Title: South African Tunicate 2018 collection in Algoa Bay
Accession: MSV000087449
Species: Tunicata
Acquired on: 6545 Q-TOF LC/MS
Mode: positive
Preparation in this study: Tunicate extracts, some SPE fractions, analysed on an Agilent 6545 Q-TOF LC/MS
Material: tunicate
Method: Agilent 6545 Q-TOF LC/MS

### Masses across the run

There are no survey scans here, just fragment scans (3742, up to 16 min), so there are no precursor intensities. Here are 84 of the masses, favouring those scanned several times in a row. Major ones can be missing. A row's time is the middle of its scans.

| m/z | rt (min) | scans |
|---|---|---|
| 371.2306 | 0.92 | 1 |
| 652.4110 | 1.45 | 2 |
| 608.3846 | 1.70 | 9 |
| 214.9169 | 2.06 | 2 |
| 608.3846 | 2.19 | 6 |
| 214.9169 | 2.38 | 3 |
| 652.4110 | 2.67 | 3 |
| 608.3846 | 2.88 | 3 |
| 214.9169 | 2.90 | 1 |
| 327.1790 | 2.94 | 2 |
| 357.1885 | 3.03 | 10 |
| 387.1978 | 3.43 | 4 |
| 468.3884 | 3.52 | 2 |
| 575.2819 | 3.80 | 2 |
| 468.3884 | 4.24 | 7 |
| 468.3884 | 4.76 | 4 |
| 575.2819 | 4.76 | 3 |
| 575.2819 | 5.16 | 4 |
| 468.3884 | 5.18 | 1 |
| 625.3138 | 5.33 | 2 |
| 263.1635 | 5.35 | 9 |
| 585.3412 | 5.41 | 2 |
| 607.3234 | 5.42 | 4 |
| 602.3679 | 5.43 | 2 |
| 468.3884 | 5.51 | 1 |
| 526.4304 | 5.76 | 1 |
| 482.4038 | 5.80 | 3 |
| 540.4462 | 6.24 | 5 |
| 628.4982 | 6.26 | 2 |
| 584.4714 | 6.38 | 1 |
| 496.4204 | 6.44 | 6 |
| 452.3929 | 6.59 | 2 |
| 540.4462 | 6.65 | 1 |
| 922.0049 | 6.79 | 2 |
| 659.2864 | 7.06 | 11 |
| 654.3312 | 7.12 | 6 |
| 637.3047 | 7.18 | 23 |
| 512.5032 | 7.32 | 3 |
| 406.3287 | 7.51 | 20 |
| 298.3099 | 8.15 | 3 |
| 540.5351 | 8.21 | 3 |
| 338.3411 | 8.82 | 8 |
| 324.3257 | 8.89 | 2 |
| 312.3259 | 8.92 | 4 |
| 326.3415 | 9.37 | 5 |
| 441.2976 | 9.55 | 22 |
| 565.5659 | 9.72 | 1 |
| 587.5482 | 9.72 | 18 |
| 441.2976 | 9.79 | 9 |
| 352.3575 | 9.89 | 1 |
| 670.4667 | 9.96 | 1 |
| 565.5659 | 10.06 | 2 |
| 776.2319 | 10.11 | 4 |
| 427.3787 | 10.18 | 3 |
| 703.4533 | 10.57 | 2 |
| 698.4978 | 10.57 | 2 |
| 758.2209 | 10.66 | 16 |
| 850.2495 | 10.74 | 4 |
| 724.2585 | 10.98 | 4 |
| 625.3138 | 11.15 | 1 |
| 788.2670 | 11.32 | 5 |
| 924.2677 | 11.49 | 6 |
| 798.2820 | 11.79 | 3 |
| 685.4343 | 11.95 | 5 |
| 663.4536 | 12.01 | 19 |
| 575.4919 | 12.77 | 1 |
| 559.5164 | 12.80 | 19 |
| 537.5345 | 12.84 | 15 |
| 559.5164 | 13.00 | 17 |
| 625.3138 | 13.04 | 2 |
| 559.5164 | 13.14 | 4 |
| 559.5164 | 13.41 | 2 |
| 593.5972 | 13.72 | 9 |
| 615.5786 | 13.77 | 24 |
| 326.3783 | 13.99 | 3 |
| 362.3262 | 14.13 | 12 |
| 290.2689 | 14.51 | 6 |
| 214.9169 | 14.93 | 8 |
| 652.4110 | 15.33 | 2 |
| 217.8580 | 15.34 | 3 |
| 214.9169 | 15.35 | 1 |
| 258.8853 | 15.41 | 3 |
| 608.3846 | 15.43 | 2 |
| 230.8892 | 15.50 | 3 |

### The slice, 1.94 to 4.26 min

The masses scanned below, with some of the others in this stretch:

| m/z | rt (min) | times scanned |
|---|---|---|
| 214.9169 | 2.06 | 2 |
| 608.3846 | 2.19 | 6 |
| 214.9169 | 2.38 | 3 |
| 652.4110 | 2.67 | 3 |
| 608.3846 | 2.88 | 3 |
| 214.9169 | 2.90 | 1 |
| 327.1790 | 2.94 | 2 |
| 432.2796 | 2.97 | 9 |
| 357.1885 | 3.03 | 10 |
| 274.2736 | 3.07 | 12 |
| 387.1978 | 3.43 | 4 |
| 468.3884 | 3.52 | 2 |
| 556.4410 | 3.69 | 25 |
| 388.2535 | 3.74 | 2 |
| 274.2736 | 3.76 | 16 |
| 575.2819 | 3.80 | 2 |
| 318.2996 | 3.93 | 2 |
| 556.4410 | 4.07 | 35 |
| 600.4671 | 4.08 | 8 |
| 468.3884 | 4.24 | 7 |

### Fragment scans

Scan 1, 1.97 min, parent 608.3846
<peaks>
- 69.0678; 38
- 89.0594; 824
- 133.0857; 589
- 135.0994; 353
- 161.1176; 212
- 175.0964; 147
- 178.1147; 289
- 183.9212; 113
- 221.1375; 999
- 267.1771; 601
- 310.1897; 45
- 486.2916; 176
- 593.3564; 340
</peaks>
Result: Best structure, with high confidence: HO-PEG13-OH, OCCOCCOCCOCCOCCOCCOCCOCCOCCOCCOCCOCCOCCO (C26H54O14, [M+NH4]+). Confidence 1.00. Class: Organooxygen compounds.
Chance of each structure for C26H54O14 [M+NH4]+:
1.00 HO-PEG13-OH, OCCOCCOCCOCCOCCOCCOCCOCCOCCOCCOCCOCCOCCO
0.00 something else

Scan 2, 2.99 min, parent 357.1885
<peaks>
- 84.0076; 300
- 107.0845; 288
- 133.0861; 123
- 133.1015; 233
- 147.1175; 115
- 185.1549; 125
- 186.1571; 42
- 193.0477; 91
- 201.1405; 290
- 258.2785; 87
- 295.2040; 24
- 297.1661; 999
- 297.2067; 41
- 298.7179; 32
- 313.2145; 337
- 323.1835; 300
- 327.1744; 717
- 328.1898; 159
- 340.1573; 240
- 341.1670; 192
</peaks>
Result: Neutral losses: C2H4O2 to 297.1661. By mass alone: 147.1175 C11H15+, 133.1015 C10H13+, 133.0861 C6H13O3+, 107.0845 C8H11+, 84.0076 C3H2NO2+. No formula scored well. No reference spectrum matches.

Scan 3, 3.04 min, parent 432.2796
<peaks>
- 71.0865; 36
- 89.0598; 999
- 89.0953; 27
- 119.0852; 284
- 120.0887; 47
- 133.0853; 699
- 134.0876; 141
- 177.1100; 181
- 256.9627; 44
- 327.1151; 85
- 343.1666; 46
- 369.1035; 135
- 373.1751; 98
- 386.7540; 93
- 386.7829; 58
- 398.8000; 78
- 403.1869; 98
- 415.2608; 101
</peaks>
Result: [M+NH4]+ of C18H38O10, probably Nonaethylene glycol, OCCOCCOCCOCCOCCOCCOCCOCCOCCO. A better scan would help confirm this. Confidence 0.71.
Chance of each structure for C18H38O10 [M+NH4]+:
0.71 Nonaethylene glycol, OCCOCCOCCOCCOCCOCCOCCOCCOCCO
0.29 something else

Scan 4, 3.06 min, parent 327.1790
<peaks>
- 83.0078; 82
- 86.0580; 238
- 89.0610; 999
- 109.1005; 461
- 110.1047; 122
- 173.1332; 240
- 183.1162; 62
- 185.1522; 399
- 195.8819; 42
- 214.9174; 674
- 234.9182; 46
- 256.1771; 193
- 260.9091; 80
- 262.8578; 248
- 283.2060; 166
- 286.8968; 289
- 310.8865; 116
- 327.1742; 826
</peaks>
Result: By mass alone: 173.1332 C13H17+, 109.1005 C8H13+. No formula scored well. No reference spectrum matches.

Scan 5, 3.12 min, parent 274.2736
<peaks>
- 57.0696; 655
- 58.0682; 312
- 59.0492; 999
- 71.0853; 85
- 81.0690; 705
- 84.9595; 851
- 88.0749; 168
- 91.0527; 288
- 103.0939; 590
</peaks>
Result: The ion is C16H36NO2+. Confidence 0.99.

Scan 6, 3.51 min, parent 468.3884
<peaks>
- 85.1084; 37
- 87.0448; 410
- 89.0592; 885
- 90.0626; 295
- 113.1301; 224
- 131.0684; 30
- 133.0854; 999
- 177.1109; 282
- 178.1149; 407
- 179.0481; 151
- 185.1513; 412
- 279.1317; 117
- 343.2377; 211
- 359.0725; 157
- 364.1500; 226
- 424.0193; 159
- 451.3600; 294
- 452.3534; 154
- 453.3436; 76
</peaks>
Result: Neutral losses: NH3 to 451.3600. Ion formula probably C24H54NO7+. A better scan would help confirm this.

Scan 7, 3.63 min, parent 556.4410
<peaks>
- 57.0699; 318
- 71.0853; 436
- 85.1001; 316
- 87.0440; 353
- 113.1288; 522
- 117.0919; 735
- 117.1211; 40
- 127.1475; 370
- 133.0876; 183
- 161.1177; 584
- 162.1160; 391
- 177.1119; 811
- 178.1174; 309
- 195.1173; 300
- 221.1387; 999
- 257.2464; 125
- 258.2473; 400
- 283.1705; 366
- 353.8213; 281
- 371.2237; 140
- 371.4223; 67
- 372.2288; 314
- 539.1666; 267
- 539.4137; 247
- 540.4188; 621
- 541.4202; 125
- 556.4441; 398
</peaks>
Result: Ion C28H62NO9+, likely [M+NH4]+ of C28H58O9; structure open. Confidence 0.95. Class: Organooxygen compounds.
Chance of each structure for C28H58O9 [M+NH4]+:
0.50 Octaethylene glycol monododecyl ether, CCCCCCCCCCCCOCCOCCOCCOCCOCCOCCOCCOCCO
0.50 something else

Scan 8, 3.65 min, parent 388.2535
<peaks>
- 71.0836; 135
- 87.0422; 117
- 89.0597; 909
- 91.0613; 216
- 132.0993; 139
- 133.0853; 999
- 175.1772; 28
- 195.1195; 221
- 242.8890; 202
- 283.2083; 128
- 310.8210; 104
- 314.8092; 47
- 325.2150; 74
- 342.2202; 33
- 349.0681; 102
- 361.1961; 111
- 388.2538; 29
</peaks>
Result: [M+NH4]+ of C16H34O9, probably Octaethylene glycol, OCCOCCOCCOCCOCCOCCOCCOCCO. A better scan would help confirm this. Confidence 0.78.
Chance of each structure for C16H34O9 [M+NH4]+:
0.78 Octaethylene glycol, OCCOCCOCCOCCOCCOCCOCCOCCO
0.22 something else

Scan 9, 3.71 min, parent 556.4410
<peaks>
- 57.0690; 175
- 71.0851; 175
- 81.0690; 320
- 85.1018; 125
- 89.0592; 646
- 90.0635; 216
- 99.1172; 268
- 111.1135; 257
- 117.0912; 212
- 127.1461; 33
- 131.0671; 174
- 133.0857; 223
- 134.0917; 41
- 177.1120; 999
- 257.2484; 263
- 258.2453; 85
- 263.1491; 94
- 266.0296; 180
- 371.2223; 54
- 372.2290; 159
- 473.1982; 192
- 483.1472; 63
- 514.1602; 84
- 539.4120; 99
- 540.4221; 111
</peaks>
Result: Ion C28H62NO9+, likely [M+NH4]+ of C28H58O9; structure open. Confidence 1.00. Class: Organooxygen compounds.
Chance of each structure for C28H58O9 [M+NH4]+:
0.50 Octaethylene glycol monododecyl ether, CCCCCCCCCCCCOCCOCCOCCOCCOCCOCCOCCOCCO
0.04 CCCCCCOCCOCCOCCOCCOCCOCCOCCOCCOCCCCCC
0.46 something else

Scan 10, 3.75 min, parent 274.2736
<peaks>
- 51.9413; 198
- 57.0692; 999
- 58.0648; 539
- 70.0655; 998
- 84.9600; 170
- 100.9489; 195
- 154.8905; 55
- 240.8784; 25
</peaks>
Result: The ion is C16H36NO2+. Confidence 0.98.

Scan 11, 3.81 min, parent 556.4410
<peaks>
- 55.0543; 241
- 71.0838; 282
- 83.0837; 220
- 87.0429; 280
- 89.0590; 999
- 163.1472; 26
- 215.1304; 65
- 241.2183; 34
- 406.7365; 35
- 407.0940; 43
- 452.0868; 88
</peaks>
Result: Ion C28H62NO9+, likely [M+NH4]+ of C28H58O9; structure open. Confidence 0.92. Class: Organooxygen compounds.
Chance of each structure for C28H58O9 [M+NH4]+:
0.46 Octaethylene glycol monododecyl ether, CCCCCCCCCCCCOCCOCCOCCOCCOCCOCCOCCOCCO
0.54 something else

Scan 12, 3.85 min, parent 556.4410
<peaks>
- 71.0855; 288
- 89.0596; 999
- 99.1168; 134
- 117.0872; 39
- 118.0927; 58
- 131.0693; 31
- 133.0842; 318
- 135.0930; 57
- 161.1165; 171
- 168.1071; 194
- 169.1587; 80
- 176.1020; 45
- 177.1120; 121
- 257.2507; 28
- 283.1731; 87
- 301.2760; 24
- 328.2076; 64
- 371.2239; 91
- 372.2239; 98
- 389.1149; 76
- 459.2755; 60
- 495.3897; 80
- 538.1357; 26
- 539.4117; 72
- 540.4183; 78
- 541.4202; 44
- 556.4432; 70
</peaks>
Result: Ion C28H62NO9+, likely [M+NH4]+ of C28H58O9; structure open. Confidence 0.94. Class: Organooxygen compounds.
Chance of each structure for C28H58O9 [M+NH4]+:
0.50 Octaethylene glycol monododecyl ether, CCCCCCCCCCCCOCCOCCOCCOCCOCCOCCOCCOCCO
0.07 CCCCCCCOCCOCCOCCOCCOCCOCCOCCOCCOCCCCC
0.03 CCCCCCOCCOCCOCCOCCOCCOCCOCCOCCOCCCCCC
0.40 something else

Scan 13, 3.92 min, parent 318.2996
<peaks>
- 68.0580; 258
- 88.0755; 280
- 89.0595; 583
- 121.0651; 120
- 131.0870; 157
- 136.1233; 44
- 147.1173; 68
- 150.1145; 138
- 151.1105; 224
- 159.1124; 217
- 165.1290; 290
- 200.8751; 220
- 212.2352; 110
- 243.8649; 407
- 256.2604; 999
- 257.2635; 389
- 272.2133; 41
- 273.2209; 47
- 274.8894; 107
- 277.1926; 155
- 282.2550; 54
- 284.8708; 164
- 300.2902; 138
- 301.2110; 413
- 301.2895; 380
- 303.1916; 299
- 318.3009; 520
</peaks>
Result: Ion formula probably C18H40NO3+. Much of the strong signal is not assigned to this ion.

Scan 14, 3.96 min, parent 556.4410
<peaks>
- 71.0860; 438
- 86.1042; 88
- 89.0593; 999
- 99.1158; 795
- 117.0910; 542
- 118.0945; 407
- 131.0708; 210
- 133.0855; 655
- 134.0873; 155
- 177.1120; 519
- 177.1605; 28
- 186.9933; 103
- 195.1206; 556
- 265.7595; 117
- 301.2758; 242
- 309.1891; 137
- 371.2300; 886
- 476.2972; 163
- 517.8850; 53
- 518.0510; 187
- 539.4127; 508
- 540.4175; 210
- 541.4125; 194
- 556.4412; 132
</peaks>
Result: The ion is C28H62NO9+. Confidence 1.00.

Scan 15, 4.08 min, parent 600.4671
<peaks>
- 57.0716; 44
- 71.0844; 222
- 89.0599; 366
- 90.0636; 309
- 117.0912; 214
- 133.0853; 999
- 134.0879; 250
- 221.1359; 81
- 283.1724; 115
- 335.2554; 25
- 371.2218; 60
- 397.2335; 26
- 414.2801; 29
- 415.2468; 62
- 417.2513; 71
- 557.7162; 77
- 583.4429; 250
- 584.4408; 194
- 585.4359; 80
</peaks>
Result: [M+NH4]+ of C30H62O10: Polidocanol, CCCCCCCCCCCCOCCOCCOCCOCCOCCOCCOCCOCCOCCO, or an isomer much like it. Confidence 1.00. Class: Organooxygen compounds.
Chance of each structure for C30H62O10 [M+NH4]+:
0.44 Polidocanol, CCCCCCCCCCCCOCCOCCOCCOCCOCCOCCOCCOCCOCCO
0.56 something else

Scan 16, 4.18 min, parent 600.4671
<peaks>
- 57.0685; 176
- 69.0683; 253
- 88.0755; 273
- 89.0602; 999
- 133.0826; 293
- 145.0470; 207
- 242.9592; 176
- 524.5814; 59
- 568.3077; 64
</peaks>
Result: The ion is C30H66NO10+. Confidence 0.99.

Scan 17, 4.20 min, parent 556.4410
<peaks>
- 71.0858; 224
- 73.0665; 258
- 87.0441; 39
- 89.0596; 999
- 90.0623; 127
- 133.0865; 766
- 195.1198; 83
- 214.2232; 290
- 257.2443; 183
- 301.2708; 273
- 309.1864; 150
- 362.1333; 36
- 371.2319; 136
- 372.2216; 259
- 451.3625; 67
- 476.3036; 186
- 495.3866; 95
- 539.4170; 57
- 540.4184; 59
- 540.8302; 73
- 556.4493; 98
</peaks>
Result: The ion is C28H62NO9+. Confidence 0.95. Class: Organooxygen compounds.

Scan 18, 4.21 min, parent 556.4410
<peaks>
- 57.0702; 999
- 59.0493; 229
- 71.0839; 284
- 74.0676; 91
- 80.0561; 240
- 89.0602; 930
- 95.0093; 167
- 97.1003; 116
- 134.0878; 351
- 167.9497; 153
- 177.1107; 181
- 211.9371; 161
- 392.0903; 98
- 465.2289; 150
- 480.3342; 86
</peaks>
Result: Ion C28H62NO9+, likely [M+NH4]+ of C28H58O9; structure open. Confidence 1.00. Class: Organooxygen compounds.
Chance of each structure for C28H58O9 [M+NH4]+:
0.45 Octaethylene glycol monododecyl ether, CCCCCCCCCCCCOCCOCCOCCOCCOCCOCCOCCOCCO
0.05 CCCCCCCCOCCOCCOCCOCCOCCOCCOCCOCCOCCCC
0.04 CCCCCCOCCOCCOCCOCCOCCOCCOCCOCCOCCCCCC
0.46 something else

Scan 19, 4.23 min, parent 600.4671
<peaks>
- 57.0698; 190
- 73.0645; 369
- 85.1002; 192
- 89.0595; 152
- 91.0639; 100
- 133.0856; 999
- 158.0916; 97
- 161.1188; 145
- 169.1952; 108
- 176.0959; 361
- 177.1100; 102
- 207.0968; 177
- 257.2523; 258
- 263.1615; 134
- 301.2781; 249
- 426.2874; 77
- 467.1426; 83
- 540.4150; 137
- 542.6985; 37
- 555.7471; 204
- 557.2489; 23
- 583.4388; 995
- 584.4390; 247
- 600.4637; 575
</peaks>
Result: The ion is C30H66NO10+. Confidence 1.00.

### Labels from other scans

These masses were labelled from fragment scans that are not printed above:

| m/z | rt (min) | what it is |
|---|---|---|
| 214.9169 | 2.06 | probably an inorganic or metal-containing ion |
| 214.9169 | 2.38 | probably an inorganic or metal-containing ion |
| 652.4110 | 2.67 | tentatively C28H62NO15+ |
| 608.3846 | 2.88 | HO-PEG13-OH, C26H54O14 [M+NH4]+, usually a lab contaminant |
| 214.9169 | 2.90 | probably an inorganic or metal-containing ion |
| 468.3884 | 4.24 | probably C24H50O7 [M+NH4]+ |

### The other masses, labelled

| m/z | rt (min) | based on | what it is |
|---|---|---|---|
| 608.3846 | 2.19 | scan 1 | HO-PEG13-OH, C26H54O14 [M+NH4]+, usually a lab contaminant |
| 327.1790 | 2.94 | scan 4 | unlabelled |
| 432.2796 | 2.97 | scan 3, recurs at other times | likely Nonaethylene glycol, C18H38O10 [M+NH4]+, usually a lab contaminant (perhaps background, or a peak's tail) |
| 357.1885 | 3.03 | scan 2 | unlabelled |
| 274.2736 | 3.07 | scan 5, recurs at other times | C16H36NO2+ (perhaps background, or a peak's tail) |
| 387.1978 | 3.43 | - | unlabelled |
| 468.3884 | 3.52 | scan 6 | tentatively C24H54NO7+ |
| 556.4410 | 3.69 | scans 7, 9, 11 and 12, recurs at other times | probably C28H58O9 [M+NH4]+ (perhaps background, or a peak's tail) |
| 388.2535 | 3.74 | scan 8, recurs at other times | likely Octaethylene glycol, C16H34O9 [M+NH4]+, usually a lab contaminant (perhaps background, or a peak's tail) |
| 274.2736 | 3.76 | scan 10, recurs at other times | C16H36NO2+ (perhaps background, or a peak's tail) |
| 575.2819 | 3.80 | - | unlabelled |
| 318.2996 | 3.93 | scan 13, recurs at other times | tentatively C18H40NO3+ (the spectrum may be mixed) (perhaps background, or a peak's tail) |
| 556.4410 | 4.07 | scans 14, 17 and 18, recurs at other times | probably C28H58O9 [M+NH4]+ (perhaps background, or a peak's tail) |
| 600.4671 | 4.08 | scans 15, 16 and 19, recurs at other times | Polidocanol or an isomer, C30H62O10 [M+NH4]+, usually a lab contaminant (perhaps background, or a peak's tail) |